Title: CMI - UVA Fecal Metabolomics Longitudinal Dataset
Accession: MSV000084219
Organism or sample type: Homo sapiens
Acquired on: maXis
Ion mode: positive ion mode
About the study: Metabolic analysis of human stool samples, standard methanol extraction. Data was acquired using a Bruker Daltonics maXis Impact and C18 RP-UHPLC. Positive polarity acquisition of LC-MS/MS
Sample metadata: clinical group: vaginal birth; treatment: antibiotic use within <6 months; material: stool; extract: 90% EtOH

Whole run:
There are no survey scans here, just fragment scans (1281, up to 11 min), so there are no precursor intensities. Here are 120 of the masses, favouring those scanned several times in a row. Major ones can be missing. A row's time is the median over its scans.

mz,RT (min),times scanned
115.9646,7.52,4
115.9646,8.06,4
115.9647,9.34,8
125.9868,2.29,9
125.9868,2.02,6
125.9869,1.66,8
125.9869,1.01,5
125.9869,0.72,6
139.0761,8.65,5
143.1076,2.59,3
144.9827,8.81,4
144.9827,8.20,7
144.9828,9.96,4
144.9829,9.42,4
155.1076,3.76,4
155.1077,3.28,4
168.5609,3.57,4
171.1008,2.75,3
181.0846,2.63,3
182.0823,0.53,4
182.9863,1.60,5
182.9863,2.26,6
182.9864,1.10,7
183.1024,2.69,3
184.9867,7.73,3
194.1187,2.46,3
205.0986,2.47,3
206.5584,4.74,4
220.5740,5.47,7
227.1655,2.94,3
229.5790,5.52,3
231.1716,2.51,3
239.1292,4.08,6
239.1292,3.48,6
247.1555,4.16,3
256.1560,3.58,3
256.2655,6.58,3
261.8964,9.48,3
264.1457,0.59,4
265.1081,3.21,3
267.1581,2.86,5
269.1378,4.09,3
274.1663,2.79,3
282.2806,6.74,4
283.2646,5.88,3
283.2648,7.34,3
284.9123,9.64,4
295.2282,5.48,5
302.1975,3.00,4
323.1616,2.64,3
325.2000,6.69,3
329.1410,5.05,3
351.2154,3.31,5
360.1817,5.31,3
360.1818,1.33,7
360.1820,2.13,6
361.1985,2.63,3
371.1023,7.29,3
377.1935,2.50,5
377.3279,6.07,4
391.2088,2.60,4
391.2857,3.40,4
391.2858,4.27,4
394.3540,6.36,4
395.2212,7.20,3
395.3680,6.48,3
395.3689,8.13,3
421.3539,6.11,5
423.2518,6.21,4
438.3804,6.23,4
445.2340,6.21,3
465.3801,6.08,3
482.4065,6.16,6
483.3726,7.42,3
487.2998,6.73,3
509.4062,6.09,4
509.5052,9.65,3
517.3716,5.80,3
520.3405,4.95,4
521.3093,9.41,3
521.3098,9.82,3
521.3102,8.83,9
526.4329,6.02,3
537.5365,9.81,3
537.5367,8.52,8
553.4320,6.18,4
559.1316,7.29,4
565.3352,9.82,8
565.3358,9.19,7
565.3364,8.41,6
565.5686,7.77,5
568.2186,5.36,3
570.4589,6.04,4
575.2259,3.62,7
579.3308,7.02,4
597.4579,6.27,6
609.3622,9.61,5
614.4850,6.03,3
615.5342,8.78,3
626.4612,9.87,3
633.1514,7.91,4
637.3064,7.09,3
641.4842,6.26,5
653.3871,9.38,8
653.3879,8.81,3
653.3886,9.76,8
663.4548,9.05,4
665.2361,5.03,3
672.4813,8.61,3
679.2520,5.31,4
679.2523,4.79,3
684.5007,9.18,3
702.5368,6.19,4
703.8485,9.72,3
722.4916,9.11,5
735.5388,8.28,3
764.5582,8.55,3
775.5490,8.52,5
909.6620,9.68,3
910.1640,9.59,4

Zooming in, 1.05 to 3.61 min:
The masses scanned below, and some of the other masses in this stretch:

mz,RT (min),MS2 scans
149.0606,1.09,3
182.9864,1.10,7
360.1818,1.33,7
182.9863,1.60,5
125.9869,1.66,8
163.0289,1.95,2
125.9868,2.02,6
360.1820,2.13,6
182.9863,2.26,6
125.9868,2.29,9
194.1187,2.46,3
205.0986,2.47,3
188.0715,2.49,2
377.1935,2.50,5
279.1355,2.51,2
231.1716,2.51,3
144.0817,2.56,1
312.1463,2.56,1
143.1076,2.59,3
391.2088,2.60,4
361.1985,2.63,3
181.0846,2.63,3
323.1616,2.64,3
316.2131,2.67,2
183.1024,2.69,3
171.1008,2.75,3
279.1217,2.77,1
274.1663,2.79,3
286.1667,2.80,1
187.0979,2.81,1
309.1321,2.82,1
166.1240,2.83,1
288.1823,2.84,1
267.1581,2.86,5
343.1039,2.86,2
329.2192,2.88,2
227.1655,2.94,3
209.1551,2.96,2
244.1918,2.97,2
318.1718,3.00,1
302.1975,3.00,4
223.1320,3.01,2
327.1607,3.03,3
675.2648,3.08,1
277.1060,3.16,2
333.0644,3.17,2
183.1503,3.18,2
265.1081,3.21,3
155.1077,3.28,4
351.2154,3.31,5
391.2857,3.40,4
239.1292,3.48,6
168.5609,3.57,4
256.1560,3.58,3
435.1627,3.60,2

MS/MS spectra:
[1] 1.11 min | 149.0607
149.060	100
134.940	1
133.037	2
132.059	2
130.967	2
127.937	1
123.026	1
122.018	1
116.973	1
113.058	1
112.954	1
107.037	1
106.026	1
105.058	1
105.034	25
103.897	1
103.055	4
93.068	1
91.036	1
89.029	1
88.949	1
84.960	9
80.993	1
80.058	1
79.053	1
Tentative composition C9H9O2+.
Peak formulas, by exact mass: m/z 103.055 C8H7+ | m/z 105.034 C7H5O+ | m/z 149.060 C9H9O2+ (precursor)

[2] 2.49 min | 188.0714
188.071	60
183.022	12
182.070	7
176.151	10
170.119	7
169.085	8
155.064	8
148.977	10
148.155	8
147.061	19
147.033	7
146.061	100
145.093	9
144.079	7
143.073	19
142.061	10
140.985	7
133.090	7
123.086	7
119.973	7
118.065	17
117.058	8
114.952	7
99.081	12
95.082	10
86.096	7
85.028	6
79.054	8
The ion is C11H10NO2+.
Peak formulas, by exact mass: m/z 79.054 C6H7+ | m/z 85.028 C4H5O2+ | m/z 118.065 C8H8N+ | m/z 146.061 C9H8NO+ | m/z 188.071 C11H10NO2+ (precursor)

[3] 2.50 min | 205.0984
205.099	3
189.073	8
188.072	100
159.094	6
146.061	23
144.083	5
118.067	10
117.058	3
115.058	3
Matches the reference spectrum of Tryptophan. Formula C11H12N2O2, ion [M+H]+, structure NC(Cc1c[nH]c2ccccc12)C(=O)O. The spectrum does not separate it from O=C(O)CNCc1c[nH]c2ccccc12.
Peak formulas, by exact mass: m/z 146.061 C9H8NO+ | m/z 188.072 C11H10NO2+ | m/z 205.099 C11H13N2O2+ (precursor)

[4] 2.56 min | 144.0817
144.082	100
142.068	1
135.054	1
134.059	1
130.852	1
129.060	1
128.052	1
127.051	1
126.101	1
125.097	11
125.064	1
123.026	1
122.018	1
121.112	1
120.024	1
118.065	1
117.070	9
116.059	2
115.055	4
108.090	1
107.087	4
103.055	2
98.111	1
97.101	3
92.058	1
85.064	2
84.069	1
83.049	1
Tentative composition C10H10N+. A better scan would help confirm this.

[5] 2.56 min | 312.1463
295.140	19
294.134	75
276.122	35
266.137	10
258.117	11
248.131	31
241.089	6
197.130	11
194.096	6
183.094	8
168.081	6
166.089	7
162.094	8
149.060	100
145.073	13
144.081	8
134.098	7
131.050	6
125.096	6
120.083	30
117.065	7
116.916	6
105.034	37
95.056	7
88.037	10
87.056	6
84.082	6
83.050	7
Likely formula C15H21NO6 ([M+H]+, ion C15H22NO6+). A better scan would help confirm this.
Peak formulas, by exact mass: m/z 83.050 C5H7O+ | m/z 84.082 C5H10N+ | m/z 105.034 C7H5O+ | m/z 125.096 C8H13O+ | m/z 131.050 C9H7O+ | m/z 134.098 C9H12N+ | m/z 144.081 C10H10N+ | m/z 149.060 C9H9O2+ | m/z 168.081 C12H10N+ | m/z 241.089 C15H13O3+ | m/z 248.131 C14H18NO3+ | m/z 294.134 C15H20NO5+
Possible structures for C15H21NO6 [M+H]+ (probability): CC1OC(O)(CNC(Cc2ccccc2)C(=O)O)C(O)C1O (in silico): 11% | not listed: 89%

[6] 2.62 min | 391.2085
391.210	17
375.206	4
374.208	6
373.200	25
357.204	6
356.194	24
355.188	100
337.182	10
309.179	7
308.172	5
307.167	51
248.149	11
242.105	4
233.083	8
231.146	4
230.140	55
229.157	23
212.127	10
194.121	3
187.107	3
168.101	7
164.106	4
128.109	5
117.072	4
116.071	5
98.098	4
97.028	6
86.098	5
Likely formula C17H30N2O8 ([M+H]+, ion C17H31N2O8+).
Peak formulas, by exact mass: m/z 116.071 C5H10NO2+ | m/z 229.157 C11H21N2O3+ | m/z 230.140 C11H20NO4+ | m/z 248.149 C11H22NO5+ | m/z 307.167 C16H23N2O4+ | m/z 355.188 C17H27N2O6+ | m/z 373.200 C17H29N2O7+ | m/z 391.210 C17H31N2O8+ (precursor)
Possible structures for C17H30N2O8 [M+H]+ (probability): CC(C)CC(NCC(=O)C(O)C(O)C(O)CO)C(=O)N1CCCC1C(=O)O (in silico): 17% | CCC(C)C(NCC(=O)C(O)C(O)C(O)CO)C(=O)N1CCCC1C(=O)O (in silico): 3% | not listed: 80%

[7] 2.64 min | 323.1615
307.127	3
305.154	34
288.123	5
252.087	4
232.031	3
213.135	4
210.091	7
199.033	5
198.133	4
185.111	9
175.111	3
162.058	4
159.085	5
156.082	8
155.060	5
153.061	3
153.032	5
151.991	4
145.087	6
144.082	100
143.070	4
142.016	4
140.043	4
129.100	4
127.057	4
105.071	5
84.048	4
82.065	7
Likely formula C16H22N2O5 ([M+H]+, ion C16H23N2O5+). A better scan would help confirm this.
Peak formulas, by exact mass: m/z 82.065 C5H8N+ | m/z 105.071 C8H9+ | m/z 144.082 C10H10N+ | m/z 156.082 C11H10N+ | m/z 210.091 C14H12NO+ | m/z 288.123 C16H18NO4+
Possible structures for C16H22N2O5 [M+H]+ (probability): OCC1OC(O)C(NCCc2c[nH]c3ccccc23)C(O)C1O (in silico): 6% | NCCc1cn(C2OC(CO)C(O)C(O)C2O)c2ccccc12: 5% | not listed: 89%

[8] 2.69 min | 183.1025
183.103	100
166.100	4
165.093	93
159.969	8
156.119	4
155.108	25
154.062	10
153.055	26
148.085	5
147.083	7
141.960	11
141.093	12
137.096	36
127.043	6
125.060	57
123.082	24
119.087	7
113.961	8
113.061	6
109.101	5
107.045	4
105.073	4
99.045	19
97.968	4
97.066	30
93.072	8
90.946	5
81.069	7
Likely formula C10H14O3 ([M+H]+, ion C10H15O3+).
Peak formulas, by exact mass: m/z 97.066 C6H9O+ | m/z 99.045 C5H7O2+ | m/z 109.101 C8H13+ | m/z 113.061 C6H9O2+ | m/z 119.087 C9H11+ | m/z 125.060 C7H9O2+ | m/z 137.096 C9H13O+ | m/z 141.093 C8H13O2+ | m/z 153.055 C8H9O3+ | m/z 154.062 C8H10O3+• | m/z 155.108 C9H15O2+ | m/z 165.093 C10H13O2+ | m/z 183.103 C10H15O3+ (precursor)

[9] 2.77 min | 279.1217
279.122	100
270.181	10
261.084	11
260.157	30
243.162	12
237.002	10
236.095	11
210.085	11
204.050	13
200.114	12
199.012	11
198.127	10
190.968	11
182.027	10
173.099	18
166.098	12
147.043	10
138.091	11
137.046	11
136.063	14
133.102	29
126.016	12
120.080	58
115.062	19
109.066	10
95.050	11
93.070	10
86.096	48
Fragments with one fitting formula: 133.102 C10H13+, 109.066 C7H9O+, 95.050 C6H7O+, 93.070 C7H9+, 86.096 C5H12N+. No confident formula. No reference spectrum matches.

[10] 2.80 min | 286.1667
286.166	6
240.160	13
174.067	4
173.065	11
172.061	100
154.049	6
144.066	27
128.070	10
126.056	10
Likely formula C14H23NO5 ([M+H]+, ion C14H24NO5+).
Peak formulas, by exact mass: m/z 126.056 C6H8NO2+ | m/z 128.070 C6H10NO2+ | m/z 144.066 C6H10NO3+ | m/z 172.061 C7H10NO4+ | m/z 240.160 C13H22NO3+ | m/z 286.166 C14H24NO5+ (precursor)

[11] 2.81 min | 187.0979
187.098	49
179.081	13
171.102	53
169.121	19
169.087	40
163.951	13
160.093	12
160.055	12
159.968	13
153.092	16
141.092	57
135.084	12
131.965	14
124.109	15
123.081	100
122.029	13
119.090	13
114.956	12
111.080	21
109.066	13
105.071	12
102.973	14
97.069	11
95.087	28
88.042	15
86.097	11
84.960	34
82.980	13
Losses from the precursor: H2O to 169.087, CH2O2 + H2O to 123.081. Fragments with one fitting formula: 123.081 C8H11O+, 109.066 C7H9O+. No confident formula. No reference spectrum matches.

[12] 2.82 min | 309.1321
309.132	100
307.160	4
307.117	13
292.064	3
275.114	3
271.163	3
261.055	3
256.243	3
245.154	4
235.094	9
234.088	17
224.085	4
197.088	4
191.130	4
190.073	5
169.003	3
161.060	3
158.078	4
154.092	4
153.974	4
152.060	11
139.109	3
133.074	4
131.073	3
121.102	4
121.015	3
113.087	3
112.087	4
Fragments with one fitting formula: 121.102 C9H13+. No confident formula. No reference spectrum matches.

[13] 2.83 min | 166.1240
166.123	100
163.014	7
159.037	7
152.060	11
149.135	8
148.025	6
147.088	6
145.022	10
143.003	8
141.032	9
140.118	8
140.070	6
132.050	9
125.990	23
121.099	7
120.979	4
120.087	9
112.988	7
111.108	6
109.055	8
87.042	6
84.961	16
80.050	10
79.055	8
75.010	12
Tentative composition C10H16NO+. A better scan would help confirm this.

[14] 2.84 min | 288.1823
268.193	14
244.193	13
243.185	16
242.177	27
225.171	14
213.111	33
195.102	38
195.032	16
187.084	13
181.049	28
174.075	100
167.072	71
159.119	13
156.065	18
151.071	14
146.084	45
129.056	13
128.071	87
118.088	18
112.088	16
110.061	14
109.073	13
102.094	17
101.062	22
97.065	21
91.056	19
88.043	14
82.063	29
Tentative composition C14H26NO5+. A better scan would help confirm this.

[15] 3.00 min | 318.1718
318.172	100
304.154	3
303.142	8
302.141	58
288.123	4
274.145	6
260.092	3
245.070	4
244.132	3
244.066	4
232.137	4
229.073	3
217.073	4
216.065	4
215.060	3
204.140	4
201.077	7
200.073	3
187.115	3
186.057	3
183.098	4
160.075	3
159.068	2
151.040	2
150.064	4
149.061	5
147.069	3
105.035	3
Tentative composition C18H24NO4+.
Peak formulas, by exact mass: m/z 105.035 C7H5O+ | m/z 149.061 C9H9O2+ | m/z 151.040 C8H7O3+ | m/z 200.073 C12H10NO2+ | m/z 204.140 C13H18NO+ | m/z 260.092 C14H14NO4+ | m/z 274.145 C16H20NO3+ | m/z 288.123 C16H18NO4+ | m/z 302.141 C17H20NO4+ | m/z 318.172 C18H24NO4+ (precursor)

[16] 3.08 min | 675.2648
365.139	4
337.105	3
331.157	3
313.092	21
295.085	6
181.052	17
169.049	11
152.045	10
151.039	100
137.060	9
Tentatively COc1cc(CC(CO)C(CO)Cc2ccc(OC3OC(COC(=O)c4ccc(O)c(OC)c4)C(O)C(O)C3O)c(OC)c2)ccc1O or a related isomer (C34H42O14, [M+H]+).
Peak formulas, by exact mass: m/z 137.060 C8H9O2+ | m/z 151.039 C8H7O3+ | m/z 313.092 C14H17O8+
Possible structures for C34H42O14 [M+H]+ (probability): COc1cc(CC(CO)C(CO)Cc2ccc(OC3OC(COC(=O)c4ccc(O)c(OC)c4)C(O)C(O)C3O)c(OC)c2)ccc1O: 41% | not listed: 59%

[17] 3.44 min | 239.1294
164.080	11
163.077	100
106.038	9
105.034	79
Likely formula C13H18O4 ([M+H]+, ion C13H19O4+). Likely class: Benzene and substituted derivatives.
Peak formulas, by exact mass: m/z 105.034 C7H5O+ | m/z 163.077 C10H11O2+

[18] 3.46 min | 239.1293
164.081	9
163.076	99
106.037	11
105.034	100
Likely formula C13H18O4 ([M+H]+, ion C13H19O4+). Likely class: Benzene and substituted derivatives.
Peak formulas, by exact mass: m/z 105.034 C7H5O+ | m/z 163.076 C10H11O2+

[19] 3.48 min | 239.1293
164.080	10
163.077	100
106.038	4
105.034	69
Likely formula C13H18O4 ([M+H]+, ion C13H19O4+).
Peak formulas, by exact mass: m/z 105.034 C7H5O+ | m/z 163.077 C10H11O2+

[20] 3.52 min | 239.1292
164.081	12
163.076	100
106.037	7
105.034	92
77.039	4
Likely formula C13H18O4 ([M+H]+, ion C13H19O4+).
Peak formulas, by exact mass: m/z 105.034 C7H5O+ | m/z 163.076 C10H11O2+

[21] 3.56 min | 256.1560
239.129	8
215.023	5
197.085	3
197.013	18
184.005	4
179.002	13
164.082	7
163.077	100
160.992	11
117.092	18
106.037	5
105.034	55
Likely formula C13H18O4 ([M+NH4]+, ion C13H22NO4+). Likely class: Benzene and substituted derivatives.
Peak formulas, by exact mass: m/z 105.034 C7H5O+ | m/z 117.092 C6H13O2+ | m/z 163.077 C10H11O2+ | m/z 239.129 C13H19O4+
Possible structures for C13H18O4 [M+NH4]+ (probability): 1-(2-hydroxypropoxy)propan-2-yl benzoate, CC(O)COCC(C)OC(=O)c1ccccc1: 28% | 1-(1-hydroxypropan-2-yloxy)propan-2-yl benzoate, CC(CO)OCC(C)OC(=O)c1ccccc1: 9% | 2-(2-hydroxypropoxy)propyl benzoate, CC(O)COC(C)COC(=O)c1ccccc1: 7% | 2-(1-hydroxypropan-2-yloxy)propyl benzoate, CC(CO)OC(C)COC(=O)c1ccccc1: 3% | not listed: 53%

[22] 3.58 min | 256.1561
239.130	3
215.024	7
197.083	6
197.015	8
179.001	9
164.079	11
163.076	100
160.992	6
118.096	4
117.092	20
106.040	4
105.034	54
Likely formula C13H18O4 ([M+NH4]+, ion C13H22NO4+).
Peak formulas, by exact mass: m/z 105.034 C7H5O+ | m/z 117.092 C6H13O2+ | m/z 163.076 C10H11O2+
Possible structures for C13H18O4 [M+NH4]+ (probability): 1-(2-hydroxypropoxy)propan-2-yl benzoate, CC(O)COCC(C)OC(=O)c1ccccc1: 28% | 1-(1-hydroxypropan-2-yloxy)propan-2-yl benzoate, CC(CO)OCC(C)OC(=O)c1ccccc1: 9% | 2-(2-hydroxypropoxy)propyl benzoate, CC(O)COC(C)COC(=O)c1ccccc1: 7% | 2-(1-hydroxypropan-2-yloxy)propyl benzoate, CC(CO)OC(C)COC(=O)c1ccccc1: 3% | not listed: 53%

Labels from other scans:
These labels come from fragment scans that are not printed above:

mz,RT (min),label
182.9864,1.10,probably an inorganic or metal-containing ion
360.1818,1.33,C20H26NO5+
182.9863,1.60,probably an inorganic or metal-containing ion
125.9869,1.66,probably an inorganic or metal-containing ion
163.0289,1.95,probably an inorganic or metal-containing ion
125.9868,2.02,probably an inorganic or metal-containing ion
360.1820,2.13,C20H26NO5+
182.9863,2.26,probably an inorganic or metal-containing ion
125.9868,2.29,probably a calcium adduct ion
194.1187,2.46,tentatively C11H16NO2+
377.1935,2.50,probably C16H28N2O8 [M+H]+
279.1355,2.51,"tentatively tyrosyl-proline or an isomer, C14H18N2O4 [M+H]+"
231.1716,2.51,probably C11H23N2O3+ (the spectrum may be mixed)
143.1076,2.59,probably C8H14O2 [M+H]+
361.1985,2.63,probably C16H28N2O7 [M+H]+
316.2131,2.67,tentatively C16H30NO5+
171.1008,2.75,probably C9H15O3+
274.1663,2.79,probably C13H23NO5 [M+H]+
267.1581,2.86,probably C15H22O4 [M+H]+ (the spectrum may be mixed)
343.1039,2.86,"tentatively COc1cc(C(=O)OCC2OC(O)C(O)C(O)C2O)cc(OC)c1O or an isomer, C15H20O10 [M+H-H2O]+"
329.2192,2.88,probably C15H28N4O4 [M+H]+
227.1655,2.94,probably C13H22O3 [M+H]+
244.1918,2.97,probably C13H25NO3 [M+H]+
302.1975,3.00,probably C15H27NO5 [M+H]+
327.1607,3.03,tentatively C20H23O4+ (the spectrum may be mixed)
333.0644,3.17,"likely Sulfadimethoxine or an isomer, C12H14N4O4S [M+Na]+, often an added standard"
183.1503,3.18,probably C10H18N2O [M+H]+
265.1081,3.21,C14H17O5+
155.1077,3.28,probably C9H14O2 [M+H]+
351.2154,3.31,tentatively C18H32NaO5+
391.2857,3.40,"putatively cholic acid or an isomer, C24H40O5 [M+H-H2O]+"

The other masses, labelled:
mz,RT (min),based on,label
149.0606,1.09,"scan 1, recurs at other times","tentatively C9H9O2+ (perhaps background, or a peak's tail)"
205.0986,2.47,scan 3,"putatively Tryptophan or an isomer, C11H12N2O2 [M+H]+"
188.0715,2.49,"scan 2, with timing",probably [M+H-NH3]+ of the molecule that gives 205.0986 (putatively Tryptophan or an isomer)
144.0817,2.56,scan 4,tentatively C10H10N+
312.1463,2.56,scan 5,probably C15H21NO6 [M+H]+
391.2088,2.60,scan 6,probably C17H30N2O8 [M+H]+
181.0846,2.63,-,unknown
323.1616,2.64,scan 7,probably C16H22N2O5 [M+H]+
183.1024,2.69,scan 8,probably C10H14O3 [M+H]+
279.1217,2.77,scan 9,unknown
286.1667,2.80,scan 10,probably C14H23NO5 [M+H]+
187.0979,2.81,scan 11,unknown
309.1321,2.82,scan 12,unknown
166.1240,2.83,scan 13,tentatively C10H16NO+
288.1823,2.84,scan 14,tentatively C14H26NO5+
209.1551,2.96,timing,probably [M+H-H2O]+ of the molecule that gives 227.1655 (C13H22O3)
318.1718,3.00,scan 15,tentatively C18H24NO4+
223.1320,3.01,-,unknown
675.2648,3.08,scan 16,"tentatively COc1cc(CC(CO)C(CO)Cc2ccc(OC3OC(COC(=O)c4ccc(O)c(OC)c4)C(O)C(O)C3O)c(OC)c2)ccc1O or an isomer, C34H42O14 [M+H]+"
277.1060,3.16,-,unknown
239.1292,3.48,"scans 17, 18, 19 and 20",probably C13H18O4 [M+H]+
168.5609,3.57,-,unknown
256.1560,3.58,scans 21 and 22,probably C13H18O4 [M+NH4]+
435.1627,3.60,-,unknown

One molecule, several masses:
- At 2.47 min, 2 masses probably come from one molecule, putatively Tryptophan or an isomer (C11H12N2O2): 205.0986 [M+H]+ and 188.0715 [M+H-NH3]+.
- At 2.94 min, 2 masses probably come from one molecule, C13H22O3: 227.1655 [M+H]+ and 209.1551 [M+H-H2O]+.